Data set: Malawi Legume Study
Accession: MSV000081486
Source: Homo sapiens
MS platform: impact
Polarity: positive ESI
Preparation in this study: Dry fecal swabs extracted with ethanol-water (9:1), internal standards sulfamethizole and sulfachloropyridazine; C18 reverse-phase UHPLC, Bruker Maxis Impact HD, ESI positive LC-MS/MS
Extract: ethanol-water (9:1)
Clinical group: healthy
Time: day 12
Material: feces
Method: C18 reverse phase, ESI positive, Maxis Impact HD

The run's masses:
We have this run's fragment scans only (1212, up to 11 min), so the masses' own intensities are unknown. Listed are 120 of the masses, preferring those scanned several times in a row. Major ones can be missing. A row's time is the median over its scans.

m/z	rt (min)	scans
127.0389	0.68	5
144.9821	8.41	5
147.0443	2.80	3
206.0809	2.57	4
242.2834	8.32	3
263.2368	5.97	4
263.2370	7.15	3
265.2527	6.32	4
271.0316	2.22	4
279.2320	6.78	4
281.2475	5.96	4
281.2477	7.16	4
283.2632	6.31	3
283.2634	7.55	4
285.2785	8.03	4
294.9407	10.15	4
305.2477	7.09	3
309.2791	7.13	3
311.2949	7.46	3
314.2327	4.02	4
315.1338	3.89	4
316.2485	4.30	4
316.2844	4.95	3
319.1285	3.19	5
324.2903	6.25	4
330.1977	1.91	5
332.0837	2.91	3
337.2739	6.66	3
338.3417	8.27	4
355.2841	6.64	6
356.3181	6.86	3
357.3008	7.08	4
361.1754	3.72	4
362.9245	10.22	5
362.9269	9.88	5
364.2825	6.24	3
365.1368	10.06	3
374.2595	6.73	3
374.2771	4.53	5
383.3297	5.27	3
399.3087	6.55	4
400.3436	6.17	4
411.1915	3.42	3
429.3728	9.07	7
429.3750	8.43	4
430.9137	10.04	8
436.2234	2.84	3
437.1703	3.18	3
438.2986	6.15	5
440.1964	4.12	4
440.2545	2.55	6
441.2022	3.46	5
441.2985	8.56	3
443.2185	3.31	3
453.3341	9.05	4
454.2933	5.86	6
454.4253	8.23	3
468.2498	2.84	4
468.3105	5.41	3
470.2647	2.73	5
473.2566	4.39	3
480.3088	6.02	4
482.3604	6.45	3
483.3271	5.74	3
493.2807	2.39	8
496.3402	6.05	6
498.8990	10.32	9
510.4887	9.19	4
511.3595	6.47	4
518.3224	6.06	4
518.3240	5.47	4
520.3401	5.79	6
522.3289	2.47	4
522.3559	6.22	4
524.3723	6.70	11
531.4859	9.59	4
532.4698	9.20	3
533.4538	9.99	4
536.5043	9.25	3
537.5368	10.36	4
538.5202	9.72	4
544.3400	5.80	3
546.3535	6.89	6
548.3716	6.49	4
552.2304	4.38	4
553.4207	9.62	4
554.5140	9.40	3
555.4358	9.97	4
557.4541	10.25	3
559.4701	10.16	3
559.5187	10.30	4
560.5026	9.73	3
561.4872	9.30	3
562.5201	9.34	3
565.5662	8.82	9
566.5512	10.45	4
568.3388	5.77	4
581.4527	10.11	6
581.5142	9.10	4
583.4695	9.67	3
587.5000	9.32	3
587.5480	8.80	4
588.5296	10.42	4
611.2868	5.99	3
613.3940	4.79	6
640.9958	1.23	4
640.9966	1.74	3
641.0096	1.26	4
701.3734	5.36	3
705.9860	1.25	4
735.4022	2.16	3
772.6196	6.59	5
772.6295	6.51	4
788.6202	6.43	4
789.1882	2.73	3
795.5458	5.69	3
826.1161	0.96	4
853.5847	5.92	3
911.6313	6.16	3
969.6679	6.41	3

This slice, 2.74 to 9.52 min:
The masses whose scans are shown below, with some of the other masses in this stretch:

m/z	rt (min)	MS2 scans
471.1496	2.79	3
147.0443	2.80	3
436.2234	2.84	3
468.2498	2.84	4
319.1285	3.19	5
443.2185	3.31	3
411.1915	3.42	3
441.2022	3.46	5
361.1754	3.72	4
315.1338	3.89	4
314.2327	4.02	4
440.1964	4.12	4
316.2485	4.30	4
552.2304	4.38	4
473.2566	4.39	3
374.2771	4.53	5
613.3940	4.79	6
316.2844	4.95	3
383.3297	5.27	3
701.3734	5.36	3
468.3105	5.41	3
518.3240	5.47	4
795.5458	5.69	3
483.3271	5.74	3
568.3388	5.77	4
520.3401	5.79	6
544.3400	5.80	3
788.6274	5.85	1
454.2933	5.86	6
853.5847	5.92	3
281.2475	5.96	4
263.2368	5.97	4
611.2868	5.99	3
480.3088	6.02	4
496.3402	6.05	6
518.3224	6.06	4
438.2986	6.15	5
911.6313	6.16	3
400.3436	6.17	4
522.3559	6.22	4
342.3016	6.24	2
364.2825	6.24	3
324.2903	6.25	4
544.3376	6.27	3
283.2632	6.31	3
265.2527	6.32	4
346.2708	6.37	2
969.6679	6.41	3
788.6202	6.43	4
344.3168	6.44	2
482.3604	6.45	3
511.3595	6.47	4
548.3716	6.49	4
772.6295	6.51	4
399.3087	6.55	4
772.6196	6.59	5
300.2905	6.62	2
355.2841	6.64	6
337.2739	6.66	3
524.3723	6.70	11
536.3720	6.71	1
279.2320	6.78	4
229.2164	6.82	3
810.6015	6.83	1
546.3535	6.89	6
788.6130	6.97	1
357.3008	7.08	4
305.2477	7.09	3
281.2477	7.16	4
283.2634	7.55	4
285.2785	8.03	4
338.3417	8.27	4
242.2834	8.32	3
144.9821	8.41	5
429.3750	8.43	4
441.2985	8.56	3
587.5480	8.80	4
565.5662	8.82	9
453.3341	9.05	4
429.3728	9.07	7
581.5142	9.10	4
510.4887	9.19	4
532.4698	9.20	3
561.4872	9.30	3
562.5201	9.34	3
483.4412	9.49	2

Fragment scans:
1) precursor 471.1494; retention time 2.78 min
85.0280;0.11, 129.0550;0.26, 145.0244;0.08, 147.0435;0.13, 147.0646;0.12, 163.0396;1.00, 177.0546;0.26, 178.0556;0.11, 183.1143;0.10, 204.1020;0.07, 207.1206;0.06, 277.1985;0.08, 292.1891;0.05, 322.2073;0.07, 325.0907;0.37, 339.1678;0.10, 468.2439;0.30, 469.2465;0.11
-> Composition C21H27O12+; not identified further.
Peak assignments:
  85.0280 = C4H5O2+
  129.0550 = C6H9O3+
  147.0435 = C9H7O2+
  147.0646 = C6H11O4+
  163.0396 = C9H7O3+
  177.0546 = C10H9O3+

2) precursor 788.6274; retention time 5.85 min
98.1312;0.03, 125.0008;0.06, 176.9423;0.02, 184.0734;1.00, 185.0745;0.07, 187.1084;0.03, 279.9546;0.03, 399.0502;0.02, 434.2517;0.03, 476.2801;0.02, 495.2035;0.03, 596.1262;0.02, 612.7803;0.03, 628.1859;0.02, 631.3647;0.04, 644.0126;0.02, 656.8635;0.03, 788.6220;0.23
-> Likely the lipid SM 38:3;O3 (C43H83N2O7P, [M+NH4]+).
Peak assignments:
  125.0008 = C2H6O4P+
  184.0734 = C5H15NO4P+
  788.6220 = precursor

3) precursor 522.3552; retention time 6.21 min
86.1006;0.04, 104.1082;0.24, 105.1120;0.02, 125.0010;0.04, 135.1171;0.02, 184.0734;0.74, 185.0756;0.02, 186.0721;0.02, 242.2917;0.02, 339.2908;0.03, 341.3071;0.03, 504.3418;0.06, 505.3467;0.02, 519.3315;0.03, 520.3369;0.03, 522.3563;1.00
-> LPC 18:1, C26H52NO7P, [M+H]+; lysophosphatidylcholine by its class-specific fragments.
Peak assignments:
  125.0010 = C2H6O4P+
  184.0734 = C5H15NO4P+
  522.3563 = precursor

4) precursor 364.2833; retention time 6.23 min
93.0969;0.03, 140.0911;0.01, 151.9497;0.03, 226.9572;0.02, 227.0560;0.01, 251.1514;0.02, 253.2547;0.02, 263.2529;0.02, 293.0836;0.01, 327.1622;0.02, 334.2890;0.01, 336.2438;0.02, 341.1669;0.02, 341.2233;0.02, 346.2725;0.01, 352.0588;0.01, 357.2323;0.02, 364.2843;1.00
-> Composition C20H39NNaO3+; not identified further. This ion alone may not settle the call.

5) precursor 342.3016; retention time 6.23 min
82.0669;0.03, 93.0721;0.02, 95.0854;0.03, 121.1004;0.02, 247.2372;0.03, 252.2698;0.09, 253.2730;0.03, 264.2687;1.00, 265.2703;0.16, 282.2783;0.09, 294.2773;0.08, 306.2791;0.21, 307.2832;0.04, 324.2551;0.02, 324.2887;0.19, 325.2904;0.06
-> Likely the lipid Cer 20:1;O2 (C20H39NO3, [M+H]+).
Peak assignments:
  252.2698 = C17H34N+
  264.2687 = C18H34N+
  306.2791 = C20H36NO+

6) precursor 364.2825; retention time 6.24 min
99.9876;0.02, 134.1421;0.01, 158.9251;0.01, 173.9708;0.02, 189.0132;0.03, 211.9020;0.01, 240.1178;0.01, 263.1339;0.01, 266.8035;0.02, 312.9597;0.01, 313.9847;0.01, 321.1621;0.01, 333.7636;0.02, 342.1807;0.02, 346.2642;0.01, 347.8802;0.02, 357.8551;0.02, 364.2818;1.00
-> Elutes with scan 5, and together they fit one molecule, C20H39NO3, as [M+H]+ there and [M+Na]+ here. So this ion is probably C20H39NNaO3+.

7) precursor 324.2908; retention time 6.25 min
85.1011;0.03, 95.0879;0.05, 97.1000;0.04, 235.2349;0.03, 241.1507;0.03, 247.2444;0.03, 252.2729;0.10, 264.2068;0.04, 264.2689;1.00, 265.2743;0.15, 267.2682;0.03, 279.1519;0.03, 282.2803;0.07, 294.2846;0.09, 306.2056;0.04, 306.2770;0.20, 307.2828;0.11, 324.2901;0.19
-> Appears at about the same time as scan 5, and the two masses fit one molecule, C20H39NO3, as [M+H]+ there and [M+H-H2O]+ here. So this ion is probably C20H38NO2+.
Peak assignments:
  264.2689 = C18H34N+
  282.2803 = C18H36NO+
  324.2901 = precursor

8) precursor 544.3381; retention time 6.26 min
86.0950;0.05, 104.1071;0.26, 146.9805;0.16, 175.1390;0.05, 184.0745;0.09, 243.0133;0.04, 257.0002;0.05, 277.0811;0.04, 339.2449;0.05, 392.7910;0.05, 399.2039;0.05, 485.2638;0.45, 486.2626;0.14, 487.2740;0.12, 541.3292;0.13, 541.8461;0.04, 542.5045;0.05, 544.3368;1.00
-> Comes out with scan 3, and together they fit one molecule, C26H52NO7P, as [M+H]+ there and [M+Na]+ here. So this ion is probably C26H52NNaO7P+.
Peak assignments:
  104.1071 = C5H14NO+
  277.0811 = C9H19NaO6P+
  485.2638 = C23H43NaO7P+
  544.3368 = precursor

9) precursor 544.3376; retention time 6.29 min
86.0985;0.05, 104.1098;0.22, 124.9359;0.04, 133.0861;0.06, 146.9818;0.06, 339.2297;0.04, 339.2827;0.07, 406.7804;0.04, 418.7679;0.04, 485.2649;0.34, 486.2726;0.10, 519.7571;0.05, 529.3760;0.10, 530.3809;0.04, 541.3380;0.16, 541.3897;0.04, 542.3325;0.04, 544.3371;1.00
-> Elutes with scan 3, and the two masses fit one molecule, C26H52NO7P, as [M+H]+ there and [M+Na]+ here. Likely the lipid LPC 18:1 (C26H52NO7P, [M+Na]+).

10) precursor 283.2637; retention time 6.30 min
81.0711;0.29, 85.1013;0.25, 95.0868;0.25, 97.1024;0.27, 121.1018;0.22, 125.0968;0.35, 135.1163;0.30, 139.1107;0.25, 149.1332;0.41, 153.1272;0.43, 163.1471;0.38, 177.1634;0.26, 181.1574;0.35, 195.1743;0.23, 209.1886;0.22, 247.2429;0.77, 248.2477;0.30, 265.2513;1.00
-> Composition C18H35O2+; not identified further. This scan alone may not settle the call.

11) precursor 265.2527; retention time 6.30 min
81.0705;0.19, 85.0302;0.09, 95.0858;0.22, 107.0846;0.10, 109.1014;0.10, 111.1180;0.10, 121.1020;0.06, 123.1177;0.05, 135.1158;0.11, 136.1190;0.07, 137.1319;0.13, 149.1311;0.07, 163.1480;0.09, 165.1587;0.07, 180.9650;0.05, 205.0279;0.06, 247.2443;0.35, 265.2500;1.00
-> By mass alone: 163.1480 C12H19+, 109.1014 C8H13+, 95.0858 C7H11+, 81.0705 C6H9+.

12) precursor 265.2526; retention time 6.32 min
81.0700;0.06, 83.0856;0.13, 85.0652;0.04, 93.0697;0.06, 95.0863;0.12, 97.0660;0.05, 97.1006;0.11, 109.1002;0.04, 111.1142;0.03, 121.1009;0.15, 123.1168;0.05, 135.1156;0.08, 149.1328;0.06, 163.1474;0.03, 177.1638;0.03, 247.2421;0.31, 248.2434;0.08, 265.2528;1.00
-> Composition C18H33O+; not identified further. Class: Fatty Acyls.
Peak assignments:
  81.0700 = C6H9+
  83.0856 = C6H11+
  85.0652 = C5H9O+
  93.0697 = C7H9+
  95.0863 = C7H11+
  97.1006 = C7H13+
  121.1009 = C9H13+
  123.1168 = C9H15+
  149.1328 = C11H17+
  177.1638 = C13H21+
  247.2421 = C18H31+
  265.2528 = precursor

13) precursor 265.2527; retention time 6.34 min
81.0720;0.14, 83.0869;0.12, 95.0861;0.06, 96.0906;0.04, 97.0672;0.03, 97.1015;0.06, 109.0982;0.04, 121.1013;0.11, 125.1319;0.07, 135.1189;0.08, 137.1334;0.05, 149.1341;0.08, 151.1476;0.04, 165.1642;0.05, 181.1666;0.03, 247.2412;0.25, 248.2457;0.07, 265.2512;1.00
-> By mass alone: 165.1642 C12H21+, 121.1013 C9H13+, 97.1015 C7H13+, 95.0861 C7H11+.

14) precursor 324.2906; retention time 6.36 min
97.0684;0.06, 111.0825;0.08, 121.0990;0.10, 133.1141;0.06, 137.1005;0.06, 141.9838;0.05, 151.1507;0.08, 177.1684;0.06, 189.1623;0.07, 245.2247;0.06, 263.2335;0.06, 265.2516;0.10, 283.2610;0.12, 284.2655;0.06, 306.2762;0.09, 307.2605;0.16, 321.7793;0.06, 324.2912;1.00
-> Appears at about the same time as scan 5, and together they fit one molecule, C20H39NO3, as [M+H]+ there and [M+H-H2O]+ here. The ion is then C20H38NO2+.

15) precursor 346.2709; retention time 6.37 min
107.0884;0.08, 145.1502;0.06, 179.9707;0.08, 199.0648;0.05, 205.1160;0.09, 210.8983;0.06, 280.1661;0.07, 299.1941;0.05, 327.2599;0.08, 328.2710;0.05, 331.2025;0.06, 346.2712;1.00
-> Composition C20H37NNaO2+; not identified further. This ion alone may not settle the call.

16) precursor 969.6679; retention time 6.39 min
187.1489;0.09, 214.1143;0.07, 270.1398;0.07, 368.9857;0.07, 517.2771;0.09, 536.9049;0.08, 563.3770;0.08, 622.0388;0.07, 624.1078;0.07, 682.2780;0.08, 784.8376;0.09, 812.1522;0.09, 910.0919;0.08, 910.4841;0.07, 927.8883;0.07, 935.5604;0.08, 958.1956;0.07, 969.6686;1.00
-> Composition C48H98NaO17+; not identified further. This ion alone may not settle the call.

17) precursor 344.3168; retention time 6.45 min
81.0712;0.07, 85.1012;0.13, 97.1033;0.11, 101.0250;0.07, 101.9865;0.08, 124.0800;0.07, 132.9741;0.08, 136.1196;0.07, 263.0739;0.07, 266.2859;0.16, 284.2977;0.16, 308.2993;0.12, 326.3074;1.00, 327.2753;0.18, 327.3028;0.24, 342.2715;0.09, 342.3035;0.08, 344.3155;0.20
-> Ion formula probably C20H42NO3+.

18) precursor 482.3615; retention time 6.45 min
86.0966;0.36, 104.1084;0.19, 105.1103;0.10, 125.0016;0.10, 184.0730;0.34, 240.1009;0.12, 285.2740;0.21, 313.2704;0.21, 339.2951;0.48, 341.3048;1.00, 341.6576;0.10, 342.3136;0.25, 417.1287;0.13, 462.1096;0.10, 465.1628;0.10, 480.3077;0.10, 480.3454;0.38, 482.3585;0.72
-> By mass alone: 86.0966 C5H12N+.

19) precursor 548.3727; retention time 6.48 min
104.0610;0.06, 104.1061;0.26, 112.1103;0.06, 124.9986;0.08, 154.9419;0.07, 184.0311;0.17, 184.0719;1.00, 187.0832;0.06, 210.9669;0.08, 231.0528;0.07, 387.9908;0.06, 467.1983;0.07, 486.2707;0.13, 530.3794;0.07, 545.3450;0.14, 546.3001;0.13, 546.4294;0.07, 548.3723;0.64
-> Composition C28H55NO7P+; not identified further. This scan alone may not settle the call.

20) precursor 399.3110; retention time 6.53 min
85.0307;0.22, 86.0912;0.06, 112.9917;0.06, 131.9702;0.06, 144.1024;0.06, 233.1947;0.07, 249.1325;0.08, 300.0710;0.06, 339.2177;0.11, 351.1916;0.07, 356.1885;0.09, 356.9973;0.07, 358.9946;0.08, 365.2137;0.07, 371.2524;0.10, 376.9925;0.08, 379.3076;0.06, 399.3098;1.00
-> By mass alone: 144.1024 C7H14NO2+.

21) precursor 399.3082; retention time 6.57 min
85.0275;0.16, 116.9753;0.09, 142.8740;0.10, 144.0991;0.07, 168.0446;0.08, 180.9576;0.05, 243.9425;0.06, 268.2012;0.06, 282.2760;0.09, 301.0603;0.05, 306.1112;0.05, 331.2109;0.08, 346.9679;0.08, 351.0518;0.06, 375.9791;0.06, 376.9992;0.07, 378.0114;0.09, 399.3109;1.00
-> Composition C21H44NaO5+; not identified further. This ion alone may not settle the call.

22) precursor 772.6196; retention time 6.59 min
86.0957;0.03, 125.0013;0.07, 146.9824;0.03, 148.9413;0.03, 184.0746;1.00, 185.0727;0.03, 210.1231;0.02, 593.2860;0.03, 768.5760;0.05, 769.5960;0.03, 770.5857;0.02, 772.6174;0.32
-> A weak lead: PC O-36:2, C44H86NO7P, [M+H]+. This scan alone may not settle the call.
Peak assignments:
  184.0746 = C5H15NO4P+
  772.6174 = precursor

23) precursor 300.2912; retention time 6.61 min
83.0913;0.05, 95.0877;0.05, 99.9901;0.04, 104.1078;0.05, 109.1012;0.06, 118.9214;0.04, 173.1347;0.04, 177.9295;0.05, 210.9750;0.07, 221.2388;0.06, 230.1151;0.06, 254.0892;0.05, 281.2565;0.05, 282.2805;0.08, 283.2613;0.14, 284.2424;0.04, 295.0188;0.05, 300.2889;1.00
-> Mass differences fit H2O to 282.2805.

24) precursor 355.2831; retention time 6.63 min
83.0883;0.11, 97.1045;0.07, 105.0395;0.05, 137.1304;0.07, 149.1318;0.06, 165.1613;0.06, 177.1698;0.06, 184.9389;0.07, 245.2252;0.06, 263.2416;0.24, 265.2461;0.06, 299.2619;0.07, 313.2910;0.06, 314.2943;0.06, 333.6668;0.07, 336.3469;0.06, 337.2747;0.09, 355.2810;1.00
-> Unassigned.

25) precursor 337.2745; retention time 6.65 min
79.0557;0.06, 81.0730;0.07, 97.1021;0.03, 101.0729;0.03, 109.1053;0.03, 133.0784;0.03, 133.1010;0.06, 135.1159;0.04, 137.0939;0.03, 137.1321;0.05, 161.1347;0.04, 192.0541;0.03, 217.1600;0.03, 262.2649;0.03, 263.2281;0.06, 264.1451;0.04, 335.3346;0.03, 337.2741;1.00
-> Composition C21H37O3+; not identified further. This scan alone may not settle the call.

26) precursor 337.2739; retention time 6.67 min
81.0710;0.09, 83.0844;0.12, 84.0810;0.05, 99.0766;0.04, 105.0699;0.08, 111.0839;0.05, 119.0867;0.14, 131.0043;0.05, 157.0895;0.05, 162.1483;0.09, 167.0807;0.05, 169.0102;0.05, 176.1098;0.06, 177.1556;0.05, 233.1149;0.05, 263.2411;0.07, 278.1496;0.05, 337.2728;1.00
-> By mass alone: 105.0699 C8H9+, 84.0810 C5H10N+. Commonly read as 84.0810 (lysine or pipecolate immonium), though other structures fit.

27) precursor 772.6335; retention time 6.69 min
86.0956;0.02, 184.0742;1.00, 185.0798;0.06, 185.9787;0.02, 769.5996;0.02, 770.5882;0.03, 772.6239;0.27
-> A weak lead: SM 38:3;O2, C43H83N2O6P, [M+NH4]+. This scan alone may not settle the call.
Peak assignments:
  184.0742 = C5H15NO4P+

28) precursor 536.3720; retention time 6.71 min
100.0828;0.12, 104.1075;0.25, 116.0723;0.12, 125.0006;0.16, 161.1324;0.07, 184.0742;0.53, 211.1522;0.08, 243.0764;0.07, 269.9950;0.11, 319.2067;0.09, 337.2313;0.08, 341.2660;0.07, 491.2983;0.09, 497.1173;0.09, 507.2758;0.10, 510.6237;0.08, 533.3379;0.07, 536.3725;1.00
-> LPC 19:1, C27H54NO7P, [M+H]+; lysophosphatidylcholine by its class-specific fragments. The chain is known only by its carbons and double bonds.
Peak assignments:
  104.1075 = C5H14NO+
  125.0006 = C2H6O4P+
  161.1324 = C12H17+
  184.0742 = C5H15NO4P+
  536.3725 = precursor

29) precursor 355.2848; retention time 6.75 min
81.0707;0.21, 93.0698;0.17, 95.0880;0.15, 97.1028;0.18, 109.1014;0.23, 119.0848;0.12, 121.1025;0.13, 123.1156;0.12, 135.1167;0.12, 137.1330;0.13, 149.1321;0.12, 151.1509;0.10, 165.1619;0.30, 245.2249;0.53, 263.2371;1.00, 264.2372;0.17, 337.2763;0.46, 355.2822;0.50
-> A weak lead: MG 18:2, C21H38O4, [M+H]+. This scan alone may not settle the call.
Peak assignments:
  81.0707 = C6H9+
  93.0698 = C7H9+
  109.1014 = C8H13+
  119.0848 = C9H11+
  135.1167 = C10H15+
  137.1330 = C10H17+
  149.1321 = C11H17+
  263.2371 = C18H31O+
  355.2822 = precursor

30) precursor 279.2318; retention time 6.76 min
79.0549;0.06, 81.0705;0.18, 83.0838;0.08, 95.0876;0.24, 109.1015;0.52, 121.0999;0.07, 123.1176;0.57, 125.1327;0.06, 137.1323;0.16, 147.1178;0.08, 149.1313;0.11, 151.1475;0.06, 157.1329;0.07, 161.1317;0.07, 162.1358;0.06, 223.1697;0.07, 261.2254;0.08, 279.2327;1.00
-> Composition C18H31O2+; not identified further. This scan alone may not settle the call.
Peak assignments:
  79.0549 = C6H7+
  81.0705 = C6H9+
  109.1015 = C8H13+
  123.1176 = C9H15+
  125.1327 = C9H17+
  137.1323 = C10H17+
  147.1178 = C11H15+
  151.1475 = C11H19+
  223.1697 = C14H23O2+
  279.2327 = precursor

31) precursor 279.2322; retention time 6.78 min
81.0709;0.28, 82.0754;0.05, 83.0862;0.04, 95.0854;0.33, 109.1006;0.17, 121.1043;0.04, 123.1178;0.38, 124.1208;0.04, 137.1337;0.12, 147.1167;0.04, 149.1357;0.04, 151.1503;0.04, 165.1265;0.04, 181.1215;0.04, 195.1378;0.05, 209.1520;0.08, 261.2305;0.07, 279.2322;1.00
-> Composition C18H31O2+; not identified further. This scan alone may not settle the call.
Peak assignments:
  81.0709 = C6H9+
  83.0862 = C6H11+
  95.0854 = C7H11+
  109.1006 = C8H13+
  123.1178 = C9H15+
  137.1337 = C10H17+
  147.1167 = C11H15+
  195.1378 = C12H19O2+
  279.2322 = precursor

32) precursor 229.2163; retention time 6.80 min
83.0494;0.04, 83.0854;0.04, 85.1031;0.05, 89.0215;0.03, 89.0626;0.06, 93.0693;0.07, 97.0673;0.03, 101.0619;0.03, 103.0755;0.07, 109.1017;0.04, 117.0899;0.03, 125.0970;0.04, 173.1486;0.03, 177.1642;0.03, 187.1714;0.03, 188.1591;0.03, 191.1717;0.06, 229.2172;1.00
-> Composition C14H29O2+; not identified further.

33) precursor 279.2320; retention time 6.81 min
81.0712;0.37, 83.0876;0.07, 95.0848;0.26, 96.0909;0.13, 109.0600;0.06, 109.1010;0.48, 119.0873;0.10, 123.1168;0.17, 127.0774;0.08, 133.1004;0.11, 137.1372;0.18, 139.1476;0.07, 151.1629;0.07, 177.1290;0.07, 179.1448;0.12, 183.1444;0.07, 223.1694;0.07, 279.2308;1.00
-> Composition C18H31O2+; not identified further.

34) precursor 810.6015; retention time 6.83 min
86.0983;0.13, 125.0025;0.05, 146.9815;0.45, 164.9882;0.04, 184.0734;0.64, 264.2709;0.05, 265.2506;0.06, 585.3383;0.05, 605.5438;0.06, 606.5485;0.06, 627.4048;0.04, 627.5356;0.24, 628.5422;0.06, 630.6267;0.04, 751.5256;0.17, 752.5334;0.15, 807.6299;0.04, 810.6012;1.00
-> Composition C44H86NNaO8P+; not identified further. Class: Glycerophospholipids.
Peak assignments:
  146.9815 = C2H5NaO4P+
  265.2506 = C16H34NaO+
  627.5356 = C41H71O4+
  751.5256 = C41H77NaO8P+
  810.6012 = precursor

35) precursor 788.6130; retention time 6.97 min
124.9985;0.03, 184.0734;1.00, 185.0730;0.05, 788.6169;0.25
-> Likely formula C44H86NO8P ([M+H]+, ion C44H87NO8P+). Class: Glycerophospholipids.
Peak assignments:
  184.0734 = C5H15NO4P+
  788.6169 = precursor

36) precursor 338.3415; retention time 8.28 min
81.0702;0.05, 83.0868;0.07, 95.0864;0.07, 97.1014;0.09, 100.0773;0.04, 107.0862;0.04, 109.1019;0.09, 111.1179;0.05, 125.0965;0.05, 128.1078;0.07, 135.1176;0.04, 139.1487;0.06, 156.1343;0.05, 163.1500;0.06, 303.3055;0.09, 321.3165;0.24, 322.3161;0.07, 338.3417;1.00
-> Likely formula C22H43NO ([M+H]+, ion C22H44NO+).
Peak assignments:
  81.0702 = C6H9+
  95.0864 = C7H11+
  97.1014 = C7H13+
  107.0862 = C8H11+
  109.1019 = C8H13+
  111.1179 = C8H15+
  125.0965 = C8H13O+
  128.1078 = C7H14NO+
  135.1176 = C10H15+
  139.1487 = C10H19+
  303.3055 = C22H39+
  321.3165 = C22H41O+
  338.3417 = precursor

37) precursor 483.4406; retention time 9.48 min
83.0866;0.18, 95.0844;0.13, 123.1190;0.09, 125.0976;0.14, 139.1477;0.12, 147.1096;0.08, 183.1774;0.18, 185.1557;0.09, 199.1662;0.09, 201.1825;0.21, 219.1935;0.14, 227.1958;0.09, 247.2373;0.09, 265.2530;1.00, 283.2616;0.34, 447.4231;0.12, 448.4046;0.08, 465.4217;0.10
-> Composition C30H59O4+; not identified further. Class: Fatty Acyls.
Possible structures for C30H58O4 [M+H]+ (probability):
  FAHFA 30:0, CCCCCCCCCCCC(=O)OC(CCCCCCCCC)CCCCCCCC(=O)O, p=0.07
  12-dodecanoyloxyoctadecanoic acid, CCCCCCCCCCCC(=O)OC(CCCCCC)CCCCCCCCCCC(=O)O, p=0.07
  7-dodecanoyloxyoctadecanoic acid, CCCCCCCCCCCC(=O)OC(CCCCCCCCCCC)CCCCCC(=O)O, p=0.04
  8-dodecanoyloxyoctadecanoic acid, CCCCCCCCCCCC(=O)OC(CCCCCCCCCC)CCCCCCC(=O)O, p=0.04
  4-dodecanoyloxyoctadecanoic acid, CCCCCCCCCCCCCCC(CCC(=O)O)OC(=O)CCCCCCCCCCC, p=0.03
  something else, p=0.75
Peak assignments:
  83.0866 = C6H11+
  139.1477 = C10H19+
  265.2530 = C18H33O+

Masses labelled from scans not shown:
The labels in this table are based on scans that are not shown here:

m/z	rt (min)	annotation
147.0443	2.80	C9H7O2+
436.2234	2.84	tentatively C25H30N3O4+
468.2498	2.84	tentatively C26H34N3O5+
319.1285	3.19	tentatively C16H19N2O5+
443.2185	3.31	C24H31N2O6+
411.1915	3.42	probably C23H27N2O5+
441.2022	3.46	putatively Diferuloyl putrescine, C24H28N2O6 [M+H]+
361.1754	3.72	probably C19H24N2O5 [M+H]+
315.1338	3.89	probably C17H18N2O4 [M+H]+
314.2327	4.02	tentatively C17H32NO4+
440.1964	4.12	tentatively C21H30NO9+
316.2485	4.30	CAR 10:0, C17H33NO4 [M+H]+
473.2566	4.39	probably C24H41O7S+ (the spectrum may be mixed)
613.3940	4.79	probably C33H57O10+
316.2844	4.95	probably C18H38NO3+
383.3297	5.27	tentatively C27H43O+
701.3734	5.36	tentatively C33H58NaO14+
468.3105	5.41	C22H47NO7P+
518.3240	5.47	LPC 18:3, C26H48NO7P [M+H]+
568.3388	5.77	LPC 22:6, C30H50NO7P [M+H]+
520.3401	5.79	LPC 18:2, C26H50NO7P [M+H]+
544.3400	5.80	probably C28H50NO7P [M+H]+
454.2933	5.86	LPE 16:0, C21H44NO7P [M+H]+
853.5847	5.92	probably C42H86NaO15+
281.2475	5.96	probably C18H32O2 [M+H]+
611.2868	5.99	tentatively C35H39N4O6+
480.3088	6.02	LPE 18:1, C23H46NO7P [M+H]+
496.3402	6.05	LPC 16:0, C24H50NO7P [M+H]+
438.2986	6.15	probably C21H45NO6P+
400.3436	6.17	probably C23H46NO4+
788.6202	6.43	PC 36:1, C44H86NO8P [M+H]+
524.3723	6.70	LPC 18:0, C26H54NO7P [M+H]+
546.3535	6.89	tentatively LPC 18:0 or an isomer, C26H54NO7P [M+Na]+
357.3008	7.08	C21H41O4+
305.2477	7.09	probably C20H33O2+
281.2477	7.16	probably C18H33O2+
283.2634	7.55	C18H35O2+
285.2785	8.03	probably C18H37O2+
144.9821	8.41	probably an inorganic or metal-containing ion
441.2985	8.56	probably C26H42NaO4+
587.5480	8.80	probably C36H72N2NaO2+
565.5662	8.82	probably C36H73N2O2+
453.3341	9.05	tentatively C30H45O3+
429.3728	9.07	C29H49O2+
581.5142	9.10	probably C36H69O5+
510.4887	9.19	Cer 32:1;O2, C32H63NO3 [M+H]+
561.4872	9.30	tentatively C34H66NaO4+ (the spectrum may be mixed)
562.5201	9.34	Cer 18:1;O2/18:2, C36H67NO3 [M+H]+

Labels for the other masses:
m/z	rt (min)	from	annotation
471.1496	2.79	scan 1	C21H27O12+
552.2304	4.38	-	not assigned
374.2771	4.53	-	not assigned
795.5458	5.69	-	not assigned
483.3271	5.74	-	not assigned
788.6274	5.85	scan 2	likely SM 38:3;O3, C43H83N2O7P [M+NH4]+
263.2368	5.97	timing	probably [M+H-H2O]+ of the molecule that gives 281.2475 (C18H32O2)
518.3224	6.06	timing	probably [M+Na]+ of the molecule that gives 496.3402 (LPC 16:0)
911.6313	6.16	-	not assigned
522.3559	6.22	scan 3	LPC 18:1, C26H52NO7P [M+H]+
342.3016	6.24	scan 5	likely Cer 20:1;O2, C20H39NO3 [M+H]+
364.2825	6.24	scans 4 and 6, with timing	probably [M+Na]+ of the molecule that gives 342.3016 (likely Cer 20:1;O2)
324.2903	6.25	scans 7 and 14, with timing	probably [M+H-H2O]+ of the molecule that gives 342.3016 (likely Cer 20:1;O2)
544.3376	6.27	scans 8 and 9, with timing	probably [M+Na]+ of the molecule that gives 522.3559 (LPC 18:1)
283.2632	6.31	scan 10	probably C18H35O2+
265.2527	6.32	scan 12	C18H33O+
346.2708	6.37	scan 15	probably C20H37NNaO2+
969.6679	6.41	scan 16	probably C48H98NaO17+
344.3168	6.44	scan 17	tentatively C20H42NO3+
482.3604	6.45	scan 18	not assigned
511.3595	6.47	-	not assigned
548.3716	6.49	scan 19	probably C28H55NO7P+
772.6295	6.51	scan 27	tentatively SM 38:3;O2, C43H83N2O6P [M+NH4]+
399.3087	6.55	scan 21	probably C21H44NaO5+
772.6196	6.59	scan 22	tentatively PC O-36:2, C44H86NO7P [M+H]+
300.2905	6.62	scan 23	not assigned
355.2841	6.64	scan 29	tentatively MG 18:2, C21H38O4 [M+H]+
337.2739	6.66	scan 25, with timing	probably [M+H-H2O]+ of the molecule that gives 355.2841 (tentatively MG 18:2)
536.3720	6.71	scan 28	LPC 19:1, C27H54NO7P [M+H]+
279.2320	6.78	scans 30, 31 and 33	probably C18H31O2+
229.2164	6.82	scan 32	probably C14H29O2+
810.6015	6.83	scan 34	C44H86NNaO8P+
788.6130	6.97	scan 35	probably C44H86NO8P [M+H]+
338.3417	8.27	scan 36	probably C22H43NO [M+H]+
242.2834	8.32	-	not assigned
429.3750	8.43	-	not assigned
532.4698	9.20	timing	probably [M+Na]+ of the molecule that gives 510.4887 (Cer 32:1;O2)
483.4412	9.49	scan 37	C30H59O4+

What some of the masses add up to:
- At 5.96 min, 2 masses probably come from one molecule, C18H32O2: 281.2475 [M+H]+ and 263.2368 [M+H-H2O]+.
- At 6.05 min, 2 masses probably come from one molecule, LPC 16:0 (C24H50NO7P): 496.3402 [M+H]+ and 518.3224 [M+Na]+.
- At 6.22 min, 2 masses probably come from one molecule, LPC 18:1 (C26H52NO7P): 522.3559 [M+H]+ and 544.3376 [M+Na]+.
- At 6.24 min, 3 masses probably come from one molecule, likely Cer 20:1;O2 (C20H39NO3): 342.3016 [M+H]+, 364.2825 [M+Na]+ and 324.2903 [M+H-H2O]+.
- At 6.64 min, 2 masses probably come from one molecule, tentatively MG 18:2 (C21H38O4): 355.2841 [M+H]+ and 337.2739 [M+H-H2O]+.
- At 9.19 min, 2 masses probably come from one molecule, Cer 32:1;O2 (C32H63NO3): 510.4887 [M+H]+ and 532.4698 [M+Na]+.